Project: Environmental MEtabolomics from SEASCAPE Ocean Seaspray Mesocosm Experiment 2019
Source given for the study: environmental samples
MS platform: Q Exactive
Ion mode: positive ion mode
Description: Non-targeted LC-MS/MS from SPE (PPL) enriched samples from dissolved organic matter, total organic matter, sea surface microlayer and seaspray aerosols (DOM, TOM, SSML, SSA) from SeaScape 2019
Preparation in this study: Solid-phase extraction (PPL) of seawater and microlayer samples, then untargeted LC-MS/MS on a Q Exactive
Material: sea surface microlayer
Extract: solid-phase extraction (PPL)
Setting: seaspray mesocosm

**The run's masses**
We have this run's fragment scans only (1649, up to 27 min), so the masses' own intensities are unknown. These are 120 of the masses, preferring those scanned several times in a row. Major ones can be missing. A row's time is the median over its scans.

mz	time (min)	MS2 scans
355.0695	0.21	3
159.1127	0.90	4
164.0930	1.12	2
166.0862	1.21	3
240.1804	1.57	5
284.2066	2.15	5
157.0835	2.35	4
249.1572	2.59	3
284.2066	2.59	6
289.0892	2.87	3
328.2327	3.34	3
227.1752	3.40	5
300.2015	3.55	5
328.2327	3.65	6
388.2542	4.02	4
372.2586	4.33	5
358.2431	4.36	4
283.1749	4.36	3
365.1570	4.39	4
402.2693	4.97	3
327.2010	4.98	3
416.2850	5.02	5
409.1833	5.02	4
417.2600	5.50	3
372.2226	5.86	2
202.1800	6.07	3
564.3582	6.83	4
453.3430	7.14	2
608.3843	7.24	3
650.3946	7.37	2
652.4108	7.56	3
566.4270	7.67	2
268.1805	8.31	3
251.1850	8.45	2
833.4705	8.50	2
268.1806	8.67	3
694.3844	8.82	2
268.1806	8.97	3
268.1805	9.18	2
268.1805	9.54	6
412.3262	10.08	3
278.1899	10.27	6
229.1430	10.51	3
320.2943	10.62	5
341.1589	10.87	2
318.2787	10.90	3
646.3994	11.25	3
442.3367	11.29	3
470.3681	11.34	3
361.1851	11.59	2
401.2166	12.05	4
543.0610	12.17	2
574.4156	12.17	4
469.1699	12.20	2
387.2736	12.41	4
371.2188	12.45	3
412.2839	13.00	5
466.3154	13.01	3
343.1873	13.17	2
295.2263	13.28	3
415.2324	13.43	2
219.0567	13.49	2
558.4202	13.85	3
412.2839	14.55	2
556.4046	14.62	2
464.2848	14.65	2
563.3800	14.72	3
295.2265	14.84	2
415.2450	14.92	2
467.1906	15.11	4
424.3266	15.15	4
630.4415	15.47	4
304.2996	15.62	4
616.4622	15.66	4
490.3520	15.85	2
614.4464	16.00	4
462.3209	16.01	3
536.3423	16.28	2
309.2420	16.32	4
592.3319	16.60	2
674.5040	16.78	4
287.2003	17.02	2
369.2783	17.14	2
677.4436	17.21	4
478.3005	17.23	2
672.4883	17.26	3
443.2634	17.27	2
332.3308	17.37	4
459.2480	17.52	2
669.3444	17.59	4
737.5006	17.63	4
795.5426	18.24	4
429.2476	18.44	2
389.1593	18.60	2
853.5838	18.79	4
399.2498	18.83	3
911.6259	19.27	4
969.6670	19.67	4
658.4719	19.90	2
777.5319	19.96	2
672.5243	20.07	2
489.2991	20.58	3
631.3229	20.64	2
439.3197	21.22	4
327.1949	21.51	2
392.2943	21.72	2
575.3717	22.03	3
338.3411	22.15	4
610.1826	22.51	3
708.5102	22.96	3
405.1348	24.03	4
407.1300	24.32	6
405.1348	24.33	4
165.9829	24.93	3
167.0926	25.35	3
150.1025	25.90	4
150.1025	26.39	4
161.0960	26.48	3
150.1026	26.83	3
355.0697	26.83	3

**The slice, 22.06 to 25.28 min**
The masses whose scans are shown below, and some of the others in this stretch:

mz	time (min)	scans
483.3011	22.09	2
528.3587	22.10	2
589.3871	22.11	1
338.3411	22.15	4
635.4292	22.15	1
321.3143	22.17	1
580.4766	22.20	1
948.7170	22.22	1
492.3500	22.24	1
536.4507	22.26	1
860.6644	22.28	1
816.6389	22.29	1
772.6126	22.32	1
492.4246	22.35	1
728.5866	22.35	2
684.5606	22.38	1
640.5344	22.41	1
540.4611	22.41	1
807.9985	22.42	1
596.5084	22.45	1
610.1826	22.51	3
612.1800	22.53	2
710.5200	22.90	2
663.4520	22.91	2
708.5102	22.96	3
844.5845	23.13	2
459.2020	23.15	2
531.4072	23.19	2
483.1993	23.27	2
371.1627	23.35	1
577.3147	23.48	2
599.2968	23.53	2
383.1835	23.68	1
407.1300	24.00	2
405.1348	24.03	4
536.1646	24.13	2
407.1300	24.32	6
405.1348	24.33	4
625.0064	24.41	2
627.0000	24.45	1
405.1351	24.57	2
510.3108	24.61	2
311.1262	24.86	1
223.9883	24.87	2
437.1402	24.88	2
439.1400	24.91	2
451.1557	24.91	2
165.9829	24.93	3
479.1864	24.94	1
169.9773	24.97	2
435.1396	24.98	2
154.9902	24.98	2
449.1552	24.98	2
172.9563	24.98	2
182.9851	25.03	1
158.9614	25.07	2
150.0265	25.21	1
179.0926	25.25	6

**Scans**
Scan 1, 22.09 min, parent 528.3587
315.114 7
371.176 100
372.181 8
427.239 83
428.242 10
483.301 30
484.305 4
Neutral losses: C2H7N to 483.301. Tentative formulas, best first: C32H51NO3P+ 0.08. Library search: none.

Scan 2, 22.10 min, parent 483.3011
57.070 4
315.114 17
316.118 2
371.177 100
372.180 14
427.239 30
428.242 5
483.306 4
Neutral losses: C4H8 to 427.239. Fragment formulas: 427.239 C26H36O3P+, 371.177 C22H28O3P+, 315.114 C18H20O3P+. Ion C30H44O3P+, likely [M+H]+ of C30H43O3P; structure open. Likely class: Benzene and substituted derivatives.
Ranked candidates for C30H43O3P [M+H]+: 21% CC(C)(C)c1cc2c(c(C(C)(C)C)c1)OP(C=O)Oc1c(cc(C(C)(C)C)cc1C(C)(C)C)C2; 79% none of these

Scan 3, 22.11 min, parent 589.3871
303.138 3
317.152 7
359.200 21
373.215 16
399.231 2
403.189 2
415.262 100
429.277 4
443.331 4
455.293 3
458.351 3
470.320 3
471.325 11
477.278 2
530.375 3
Tentative formulas, best first: C38H53O5+ 0.58. Assuming C38H53O5+: assigned ions: 471.325 C33H43O2+, 443.331 C32H43O+, 415.262 C29H35O2+, 373.215 C26H29O2+, 359.200 C25H27O2+, 317.152 C22H21O2+. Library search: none.

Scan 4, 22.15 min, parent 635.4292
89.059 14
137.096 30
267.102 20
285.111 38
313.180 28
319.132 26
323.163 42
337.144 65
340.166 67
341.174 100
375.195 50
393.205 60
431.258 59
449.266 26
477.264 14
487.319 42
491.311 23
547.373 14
Low-mass fragments fit 137.096 C9H13O+. No confident formula. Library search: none.

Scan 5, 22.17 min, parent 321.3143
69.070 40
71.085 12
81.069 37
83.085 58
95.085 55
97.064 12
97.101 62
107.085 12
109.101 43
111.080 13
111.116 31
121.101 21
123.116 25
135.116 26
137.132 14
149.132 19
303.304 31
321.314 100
Peaks explained: 97.101 C7H13+, 95.085 C7H11+, 83.085 C6H11+. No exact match. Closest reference: FA 16:1 ([M+H-H2O]+ 237.2213), shifted by +84.0939 (+C6H12). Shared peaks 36, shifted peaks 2. That gives C22H41O+. Most simply C6H12 more (longer chain), position undetermined.

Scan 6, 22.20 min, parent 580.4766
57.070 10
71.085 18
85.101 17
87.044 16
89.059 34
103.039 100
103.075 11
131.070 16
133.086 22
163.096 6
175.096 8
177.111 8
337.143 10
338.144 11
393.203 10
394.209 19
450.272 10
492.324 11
Tentative formulas, best first: C31H66NO8+ 0.69. The first would be C31H62O8 as [M+NH4]+. Assuming C31H66NO8+: assigned ions: 103.039 C4H7O3+, 85.101 C6H13+, 71.085 C5H11+. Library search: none.

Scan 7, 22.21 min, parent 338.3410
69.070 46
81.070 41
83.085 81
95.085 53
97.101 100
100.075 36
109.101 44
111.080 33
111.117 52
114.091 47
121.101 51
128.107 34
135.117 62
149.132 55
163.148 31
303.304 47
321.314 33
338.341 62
Neutral losses: NH3 to 321.314, H2O + NH3 to 303.304. Assigned ions: 135.117 C10H15+, 97.101 C7H13+, 83.085 C6H11+. Ion C22H44NO+, likely [M+H]+ of C22H43NO; structure open. Likely class: Fatty Acyls.

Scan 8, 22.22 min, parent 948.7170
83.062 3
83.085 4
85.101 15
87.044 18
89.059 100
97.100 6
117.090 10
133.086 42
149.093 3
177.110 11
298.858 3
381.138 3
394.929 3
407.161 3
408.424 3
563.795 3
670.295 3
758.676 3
Assigned ions: 133.086 C6H13O3+, 97.100 C7H13+, 89.059 C4H9O2+, 87.044 C4H7O2+, 85.101 C6H13+. Ion C48H102NO16+, likely [M+NH4]+ of C48H98O16; structure open.
Ranked candidates for C48H98O16 [M+NH4]+: 48% CCCCCCCCCCCCCCCCCCOCCOCCOCCOCCOCCOCCOCCOCCOCCOCCOCCOCCOCCOCCOCCO; 52% none of these

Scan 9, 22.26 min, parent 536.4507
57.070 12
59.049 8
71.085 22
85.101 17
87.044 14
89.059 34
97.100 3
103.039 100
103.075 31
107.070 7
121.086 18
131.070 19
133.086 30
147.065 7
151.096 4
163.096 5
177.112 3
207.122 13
Assigned ions: 131.070 C6H11O3+, 103.075 C5H11O2+, 103.039 C4H7O3+, 71.085 C5H11+. Ion C29H62NO7+; neutral C29H58O7, RDBE 1; structure open.

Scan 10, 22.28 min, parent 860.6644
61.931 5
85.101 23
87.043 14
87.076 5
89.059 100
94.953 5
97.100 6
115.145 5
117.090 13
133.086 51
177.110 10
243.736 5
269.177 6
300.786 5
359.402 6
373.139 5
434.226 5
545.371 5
Assigned product ions: 133.086 C6H13O3+, 89.059 C4H9O2+, 85.101 C6H13+. [M+NH4]+ of C44H90O14; a weak lead is CCCCCCCCCCCCCCCCCCOCCOCCOCCOCCOCCOCCOCCOCCOCCOCCOCCOCCOCCO or something close to it. Likely class: Organooxygen compounds.

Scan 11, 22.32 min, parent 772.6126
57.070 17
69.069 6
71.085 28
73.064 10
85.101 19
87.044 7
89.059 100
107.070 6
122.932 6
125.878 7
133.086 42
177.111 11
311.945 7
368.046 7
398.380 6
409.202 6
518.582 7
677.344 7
Assigned ions: 177.111 C8H17O4+, 133.086 C6H13O3+, 89.059 C4H9O2+, 85.101 C6H13+, 71.085 C5H11+, 57.070 C4H9+. [M+NH4]+ of C40H82O12; a weak lead is CCCCCCCCCCCCCCCCCCOCCOCCOCCOCCOCCOCCOCCOCCOCCOCCOCCO or something close to it. Likely class: Organooxygen compounds.

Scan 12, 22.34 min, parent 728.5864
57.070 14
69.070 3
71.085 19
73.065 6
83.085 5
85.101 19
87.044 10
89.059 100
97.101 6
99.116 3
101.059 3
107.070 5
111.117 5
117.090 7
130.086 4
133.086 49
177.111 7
Peaks explained: 87.044 C4H7O2+, 85.101 C6H13+, 71.085 C5H11+, 57.070 C4H9+. [M+NH4]+ of C38H78O11; a weak lead is CCCCCCCCCCCCCCCCCCOCCOCCOCCOCCOCCOCCOCCOCCOCCOCCO or something close to it. Likely class: Organooxygen compounds.

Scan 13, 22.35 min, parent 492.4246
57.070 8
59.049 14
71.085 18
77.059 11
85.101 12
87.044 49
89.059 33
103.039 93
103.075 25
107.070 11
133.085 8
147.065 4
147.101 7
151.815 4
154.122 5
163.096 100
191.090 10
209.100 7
Assigned ions: 163.096 C7H15O4+, 103.039 C4H7O3+. Ion formula probably C27H58NO6+.

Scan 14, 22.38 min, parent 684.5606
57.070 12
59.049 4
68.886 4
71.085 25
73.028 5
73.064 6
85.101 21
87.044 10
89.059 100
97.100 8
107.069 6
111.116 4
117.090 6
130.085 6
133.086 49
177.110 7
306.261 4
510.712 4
Peaks explained: 87.044 C4H7O2+, 85.101 C6H13+, 71.085 C5H11+, 57.070 C4H9+. [M+NH4]+ of C36H74O10; a weak lead is CCCCCCCCCCCCCCCCCCOCCOCCOCCOCCOCCOCCOCCOCCOCCO or something close to it. Likely class: Organooxygen compounds.

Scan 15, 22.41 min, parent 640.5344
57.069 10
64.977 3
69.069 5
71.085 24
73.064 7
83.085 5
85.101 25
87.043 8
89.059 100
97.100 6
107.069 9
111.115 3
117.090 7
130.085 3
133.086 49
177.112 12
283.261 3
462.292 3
Assigned product ions: 107.069 C4H11O3+, 85.101 C6H13+, 71.085 C5H11+, 57.069 C4H9+. [M+NH4]+ of C34H70O9; a weak lead is CCCCCCCCCCCCCCCCCCOCCOCCOCCOCCOCCOCCOCCOCCO or something close to it. Likely class: Organooxygen compounds.

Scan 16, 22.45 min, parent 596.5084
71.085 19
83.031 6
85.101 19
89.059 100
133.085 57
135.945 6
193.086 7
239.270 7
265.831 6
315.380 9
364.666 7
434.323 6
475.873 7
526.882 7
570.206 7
Assigned product ions: 193.086 C11H13O3+, 85.101 C6H13+, 71.085 C5H11+. [M+NH4]+ of C32H66O8; a weak lead is CCCCCCCCCCCCCCCCCCOCCOCCOCCOCCOCCOCCOCCO or something close to it.

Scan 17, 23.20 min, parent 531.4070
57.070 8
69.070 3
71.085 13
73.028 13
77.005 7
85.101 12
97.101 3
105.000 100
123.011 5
Assigned ions: 105.000 C3H5O2S+, 73.028 C3H5O2+, 71.085 C5H11+. Likely CCCCCCCCCCCCOC(=O)CCSCCC(=O)OCCCCCCC(O)CCCCC or a close isomer (C30H58O5S, [M+H]+). Likely class: Carboxylic acids and derivatives.

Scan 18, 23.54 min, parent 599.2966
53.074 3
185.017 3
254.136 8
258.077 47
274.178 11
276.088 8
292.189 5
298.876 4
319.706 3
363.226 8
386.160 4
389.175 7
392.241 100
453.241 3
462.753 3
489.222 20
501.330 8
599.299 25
Fragments: 489.222 C20H38N2NaO8S+, 363.226 C20H31N2O4+, 274.178 C15H25NNaO2+, 258.077 C9H17NNaO4S+. Ion formula probably C27H48N2NaO9S+.

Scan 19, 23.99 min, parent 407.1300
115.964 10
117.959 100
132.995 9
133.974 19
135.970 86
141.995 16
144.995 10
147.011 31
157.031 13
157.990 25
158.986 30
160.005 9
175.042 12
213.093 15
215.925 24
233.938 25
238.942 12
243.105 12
Tentative formulas, best first: C16H27N2O6S2+ 0.08. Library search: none.

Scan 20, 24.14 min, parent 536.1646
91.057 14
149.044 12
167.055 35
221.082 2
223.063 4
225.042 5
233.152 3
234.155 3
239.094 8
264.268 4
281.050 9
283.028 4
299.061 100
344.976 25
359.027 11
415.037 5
Likely siloxane background ion.

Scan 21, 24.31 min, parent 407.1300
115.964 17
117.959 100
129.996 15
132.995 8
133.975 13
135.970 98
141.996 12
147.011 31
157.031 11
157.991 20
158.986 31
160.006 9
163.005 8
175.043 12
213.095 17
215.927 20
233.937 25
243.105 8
Tentative formulas, best first: C16H27N2O6S2+ 0.12. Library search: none.

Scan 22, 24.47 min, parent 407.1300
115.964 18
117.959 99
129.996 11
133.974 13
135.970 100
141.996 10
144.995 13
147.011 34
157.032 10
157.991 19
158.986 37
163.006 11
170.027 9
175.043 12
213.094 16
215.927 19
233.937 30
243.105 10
Tentative formulas, best first: C16H27N2O6S2+ 0.12. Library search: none.

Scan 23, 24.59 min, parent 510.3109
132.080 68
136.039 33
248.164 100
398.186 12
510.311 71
Assigned product ions: 398.186 C25H24N3O2+, 248.164 C15H22NO2+, 136.039 C7H6NO2+, 132.080 C9H10N+. [M+H]+ of C33H39N3O2, probably Cyasorb, CCCCCCCCOc1ccc(-c2nc(-c3ccc(C)cc3C)nc(-c3ccc(C)cc3C)n2)c(O)c1. Likely class: Phenol ethers.
Ranked candidates for C33H39N3O2 [M+H]+: 82% Cyasorb, CCCCCCCCOc1ccc(-c2nc(-c3ccc(C)cc3C)nc(-c3ccc(C)cc3C)n2)c(O)c1; 3% CCCCC(CC)COc1ccc(-c2nc(-c3ccc(C)cc3C)nc(-c3ccc(C)cc3C)n2)c(O)c1; 15% none of these

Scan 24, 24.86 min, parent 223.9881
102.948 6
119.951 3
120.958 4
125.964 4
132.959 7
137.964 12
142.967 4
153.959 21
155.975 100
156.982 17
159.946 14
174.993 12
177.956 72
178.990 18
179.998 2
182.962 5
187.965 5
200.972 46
Likely inorganic or metal-containing ion.

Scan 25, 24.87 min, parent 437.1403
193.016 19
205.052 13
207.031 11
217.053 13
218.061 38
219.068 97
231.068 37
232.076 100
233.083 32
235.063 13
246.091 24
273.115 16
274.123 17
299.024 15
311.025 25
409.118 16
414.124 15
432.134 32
Tentative formulas, best first: C20H26ClN4O3S+ 0.10. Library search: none.

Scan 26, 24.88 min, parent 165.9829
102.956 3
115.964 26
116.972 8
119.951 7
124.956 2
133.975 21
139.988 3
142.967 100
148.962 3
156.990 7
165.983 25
Likely inorganic or metal-containing ion.

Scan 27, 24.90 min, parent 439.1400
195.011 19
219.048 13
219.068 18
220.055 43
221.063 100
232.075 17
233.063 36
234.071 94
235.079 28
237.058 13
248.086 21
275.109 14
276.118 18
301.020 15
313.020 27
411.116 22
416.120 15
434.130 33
Tentative formulas, best first: C21H27O8S+ 0.12. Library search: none.

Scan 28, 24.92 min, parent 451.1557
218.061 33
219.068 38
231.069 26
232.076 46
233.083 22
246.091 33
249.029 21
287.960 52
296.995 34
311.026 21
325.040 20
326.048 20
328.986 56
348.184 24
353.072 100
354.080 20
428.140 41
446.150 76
Probably not a sample metabolite as such: iron adduct ion, FeC17H35N2O6S+.

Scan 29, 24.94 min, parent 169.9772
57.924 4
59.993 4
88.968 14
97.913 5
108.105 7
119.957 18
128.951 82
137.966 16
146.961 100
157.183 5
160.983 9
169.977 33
Likely inorganic or metal-containing ion.

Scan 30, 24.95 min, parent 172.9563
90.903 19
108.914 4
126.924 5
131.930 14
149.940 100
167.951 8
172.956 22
Likely inorganic or metal-containing ion.

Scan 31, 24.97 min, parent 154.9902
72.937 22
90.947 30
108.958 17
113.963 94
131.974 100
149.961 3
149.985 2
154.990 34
Likely inorganic or metal-containing ion.

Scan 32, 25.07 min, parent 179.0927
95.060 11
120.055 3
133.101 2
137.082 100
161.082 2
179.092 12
The ion is C8H11N4O+.

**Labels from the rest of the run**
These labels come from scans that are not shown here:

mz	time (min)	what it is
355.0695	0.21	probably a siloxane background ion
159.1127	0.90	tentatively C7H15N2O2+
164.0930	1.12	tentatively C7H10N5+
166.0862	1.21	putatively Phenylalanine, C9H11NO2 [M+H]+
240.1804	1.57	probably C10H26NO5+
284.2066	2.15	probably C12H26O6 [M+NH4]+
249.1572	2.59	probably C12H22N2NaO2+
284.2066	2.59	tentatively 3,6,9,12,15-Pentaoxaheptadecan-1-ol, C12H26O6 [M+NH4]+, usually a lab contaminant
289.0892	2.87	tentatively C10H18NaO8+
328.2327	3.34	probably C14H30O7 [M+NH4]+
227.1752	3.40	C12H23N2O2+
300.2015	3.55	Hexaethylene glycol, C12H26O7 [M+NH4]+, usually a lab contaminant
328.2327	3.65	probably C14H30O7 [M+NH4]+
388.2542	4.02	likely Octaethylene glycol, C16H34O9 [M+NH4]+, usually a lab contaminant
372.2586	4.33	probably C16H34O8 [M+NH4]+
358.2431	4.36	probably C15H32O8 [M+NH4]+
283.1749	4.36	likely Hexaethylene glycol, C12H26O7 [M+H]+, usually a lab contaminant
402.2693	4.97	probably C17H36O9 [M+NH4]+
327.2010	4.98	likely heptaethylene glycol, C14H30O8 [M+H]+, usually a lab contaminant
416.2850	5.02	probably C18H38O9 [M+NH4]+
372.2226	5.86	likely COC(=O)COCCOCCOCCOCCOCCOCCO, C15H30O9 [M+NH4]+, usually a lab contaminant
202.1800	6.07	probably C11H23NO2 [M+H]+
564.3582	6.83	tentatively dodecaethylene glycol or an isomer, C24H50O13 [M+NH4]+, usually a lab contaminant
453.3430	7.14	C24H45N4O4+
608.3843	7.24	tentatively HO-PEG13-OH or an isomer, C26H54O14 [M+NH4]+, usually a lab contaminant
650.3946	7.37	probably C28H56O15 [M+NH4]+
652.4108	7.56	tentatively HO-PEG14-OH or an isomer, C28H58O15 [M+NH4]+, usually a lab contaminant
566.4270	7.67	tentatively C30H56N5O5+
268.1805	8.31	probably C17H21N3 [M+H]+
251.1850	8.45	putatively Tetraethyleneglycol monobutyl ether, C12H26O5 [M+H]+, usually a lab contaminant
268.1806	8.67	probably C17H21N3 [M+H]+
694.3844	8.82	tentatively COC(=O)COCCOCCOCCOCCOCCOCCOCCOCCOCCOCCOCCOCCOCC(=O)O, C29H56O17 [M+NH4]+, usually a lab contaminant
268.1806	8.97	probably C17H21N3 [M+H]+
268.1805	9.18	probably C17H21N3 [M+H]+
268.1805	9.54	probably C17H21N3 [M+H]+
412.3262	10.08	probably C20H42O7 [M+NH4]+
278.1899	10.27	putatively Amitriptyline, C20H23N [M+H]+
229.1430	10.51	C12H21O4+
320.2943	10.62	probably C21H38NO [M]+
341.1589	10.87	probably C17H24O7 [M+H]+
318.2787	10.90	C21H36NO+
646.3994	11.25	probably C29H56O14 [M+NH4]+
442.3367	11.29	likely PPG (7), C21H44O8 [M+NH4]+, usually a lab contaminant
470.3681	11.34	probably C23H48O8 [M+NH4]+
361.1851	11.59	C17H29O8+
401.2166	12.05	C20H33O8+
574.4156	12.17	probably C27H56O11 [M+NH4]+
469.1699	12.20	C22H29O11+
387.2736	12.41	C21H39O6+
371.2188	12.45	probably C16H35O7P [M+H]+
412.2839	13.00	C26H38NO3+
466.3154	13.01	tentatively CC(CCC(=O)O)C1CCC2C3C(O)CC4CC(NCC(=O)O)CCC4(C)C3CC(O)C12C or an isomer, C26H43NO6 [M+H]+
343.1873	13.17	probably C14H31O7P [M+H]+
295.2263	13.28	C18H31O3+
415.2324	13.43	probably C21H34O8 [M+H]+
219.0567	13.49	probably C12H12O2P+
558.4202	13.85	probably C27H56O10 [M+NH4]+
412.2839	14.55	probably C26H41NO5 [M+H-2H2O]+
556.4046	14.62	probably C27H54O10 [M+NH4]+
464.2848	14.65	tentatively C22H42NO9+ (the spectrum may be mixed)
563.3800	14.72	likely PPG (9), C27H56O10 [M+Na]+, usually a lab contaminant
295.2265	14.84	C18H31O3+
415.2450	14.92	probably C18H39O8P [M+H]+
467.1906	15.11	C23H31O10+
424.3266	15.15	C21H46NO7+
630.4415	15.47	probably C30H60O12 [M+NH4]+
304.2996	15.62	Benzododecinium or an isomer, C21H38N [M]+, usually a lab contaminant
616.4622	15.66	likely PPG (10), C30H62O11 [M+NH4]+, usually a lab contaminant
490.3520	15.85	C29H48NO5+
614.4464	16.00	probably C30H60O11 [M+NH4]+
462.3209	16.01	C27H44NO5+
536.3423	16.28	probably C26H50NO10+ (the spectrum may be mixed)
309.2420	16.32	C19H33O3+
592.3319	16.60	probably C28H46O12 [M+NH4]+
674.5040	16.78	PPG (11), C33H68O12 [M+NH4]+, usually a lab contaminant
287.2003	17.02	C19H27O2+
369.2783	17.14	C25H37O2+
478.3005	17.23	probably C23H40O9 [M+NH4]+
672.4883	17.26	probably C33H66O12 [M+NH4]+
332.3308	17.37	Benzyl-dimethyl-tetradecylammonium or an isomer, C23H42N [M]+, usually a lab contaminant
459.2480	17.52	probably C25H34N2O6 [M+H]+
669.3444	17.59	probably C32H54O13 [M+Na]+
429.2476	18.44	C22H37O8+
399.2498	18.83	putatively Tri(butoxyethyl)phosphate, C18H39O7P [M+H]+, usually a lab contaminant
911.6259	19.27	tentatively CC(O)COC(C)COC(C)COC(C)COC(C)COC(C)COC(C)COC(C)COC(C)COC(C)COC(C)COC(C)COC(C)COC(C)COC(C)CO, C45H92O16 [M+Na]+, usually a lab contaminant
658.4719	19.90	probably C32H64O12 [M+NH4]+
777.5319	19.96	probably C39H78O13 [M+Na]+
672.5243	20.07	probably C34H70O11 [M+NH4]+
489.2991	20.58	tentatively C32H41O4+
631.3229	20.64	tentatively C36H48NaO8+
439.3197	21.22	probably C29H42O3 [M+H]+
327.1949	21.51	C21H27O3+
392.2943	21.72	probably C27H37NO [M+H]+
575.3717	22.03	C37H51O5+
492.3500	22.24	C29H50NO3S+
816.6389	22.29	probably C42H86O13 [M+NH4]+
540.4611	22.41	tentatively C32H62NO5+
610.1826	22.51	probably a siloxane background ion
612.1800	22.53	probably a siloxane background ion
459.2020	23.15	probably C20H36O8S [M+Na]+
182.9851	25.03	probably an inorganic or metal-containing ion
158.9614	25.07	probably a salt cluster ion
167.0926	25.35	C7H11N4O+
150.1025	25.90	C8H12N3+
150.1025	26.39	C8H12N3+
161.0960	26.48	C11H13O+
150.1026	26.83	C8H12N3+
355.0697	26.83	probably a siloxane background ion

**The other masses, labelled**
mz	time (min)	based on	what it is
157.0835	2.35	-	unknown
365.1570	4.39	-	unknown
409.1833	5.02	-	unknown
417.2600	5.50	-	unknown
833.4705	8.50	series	likely an ethoxylated polymer, in a series with steps of C2H4O
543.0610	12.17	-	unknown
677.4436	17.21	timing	probably [M+Na]+ of the molecule that gives 672.4883 (C33H66O12)
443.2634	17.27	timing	probably [M+H-H2O]+ of the molecule that gives 478.3005 (C23H40O9)
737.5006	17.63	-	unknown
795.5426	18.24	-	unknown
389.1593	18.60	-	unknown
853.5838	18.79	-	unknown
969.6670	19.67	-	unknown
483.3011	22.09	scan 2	probably C30H43O3P [M+H]+
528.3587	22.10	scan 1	unknown
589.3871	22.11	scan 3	unknown
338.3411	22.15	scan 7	probably C22H43NO [M+H]+
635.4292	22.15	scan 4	unknown
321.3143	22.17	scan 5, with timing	probably [M+H-NH3]+ of the molecule that gives 338.3411 (C22H43NO)
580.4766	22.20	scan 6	unknown
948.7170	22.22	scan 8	probably C48H98O16 [M+NH4]+
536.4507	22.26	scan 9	C29H62NO7+
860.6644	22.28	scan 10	tentatively CCCCCCCCCCCCCCCCCCOCCOCCOCCOCCOCCOCCOCCOCCOCCOCCOCCOCCOCCO or an isomer, C44H90O14 [M+NH4]+, usually a lab contaminant
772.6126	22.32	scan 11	tentatively CCCCCCCCCCCCCCCCCCOCCOCCOCCOCCOCCOCCOCCOCCOCCOCCOCCO or an isomer, C40H82O12 [M+NH4]+, usually a lab contaminant
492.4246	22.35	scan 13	tentatively C27H58NO6+
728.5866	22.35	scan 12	tentatively CCCCCCCCCCCCCCCCCCOCCOCCOCCOCCOCCOCCOCCOCCOCCOCCO or an isomer, C38H78O11 [M+NH4]+, usually a lab contaminant
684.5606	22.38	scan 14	tentatively CCCCCCCCCCCCCCCCCCOCCOCCOCCOCCOCCOCCOCCOCCOCCO or an isomer, C36H74O10 [M+NH4]+, usually a lab contaminant
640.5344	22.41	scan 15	tentatively CCCCCCCCCCCCCCCCCCOCCOCCOCCOCCOCCOCCOCCOCCO or an isomer, C34H70O9 [M+NH4]+, usually a lab contaminant
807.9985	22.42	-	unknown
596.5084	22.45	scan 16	tentatively CCCCCCCCCCCCCCCCCCOCCOCCOCCOCCOCCOCCOCCO or an isomer, C32H66O8 [M+NH4]+, usually a lab contaminant
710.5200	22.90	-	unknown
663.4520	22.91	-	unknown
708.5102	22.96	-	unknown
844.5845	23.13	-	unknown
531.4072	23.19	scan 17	likely CCCCCCCCCCCCOC(=O)CCSCCC(=O)OCCCCCCC(O)CCCCC or an isomer, C30H58O5S [M+H]+, usually a lab contaminant
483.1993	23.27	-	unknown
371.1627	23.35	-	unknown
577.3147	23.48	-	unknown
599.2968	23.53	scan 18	tentatively C27H48N2NaO9S+
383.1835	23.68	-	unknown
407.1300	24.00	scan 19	unknown
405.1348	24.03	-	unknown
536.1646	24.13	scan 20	probably a siloxane background ion
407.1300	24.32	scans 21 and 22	unknown
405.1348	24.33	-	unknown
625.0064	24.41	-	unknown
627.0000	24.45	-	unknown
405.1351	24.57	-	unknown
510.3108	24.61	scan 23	likely Cyasorb, C33H39N3O2 [M+H]+, usually a lab contaminant
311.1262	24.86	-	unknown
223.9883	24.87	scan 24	probably an inorganic or metal-containing ion
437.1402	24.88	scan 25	unknown
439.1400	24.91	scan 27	unknown
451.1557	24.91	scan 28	probably an iron adduct ion
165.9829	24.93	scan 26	probably an inorganic or metal-containing ion
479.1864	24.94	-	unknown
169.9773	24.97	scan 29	probably an inorganic or metal-containing ion
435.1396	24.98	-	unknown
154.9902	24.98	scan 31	probably an inorganic or metal-containing ion
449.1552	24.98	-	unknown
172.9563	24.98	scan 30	probably an inorganic or metal-containing ion
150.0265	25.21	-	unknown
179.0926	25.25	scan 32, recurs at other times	C8H11N4O+ (perhaps background, or a peak's tail)

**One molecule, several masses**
- At 17.23 min, 2 masses probably come from one molecule, C23H40O9: 478.3005 [M+NH4]+ and 443.2634 [M+H-H2O]+.
- At 17.26 min, 2 masses probably come from one molecule, C33H66O12: 672.4883 [M+NH4]+ and 677.4436 [M+Na]+.
- At 22.15 min, 2 masses probably come from one molecule, C22H43NO: 338.3411 [M+H]+ and 321.3143 [M+H-NH3]+.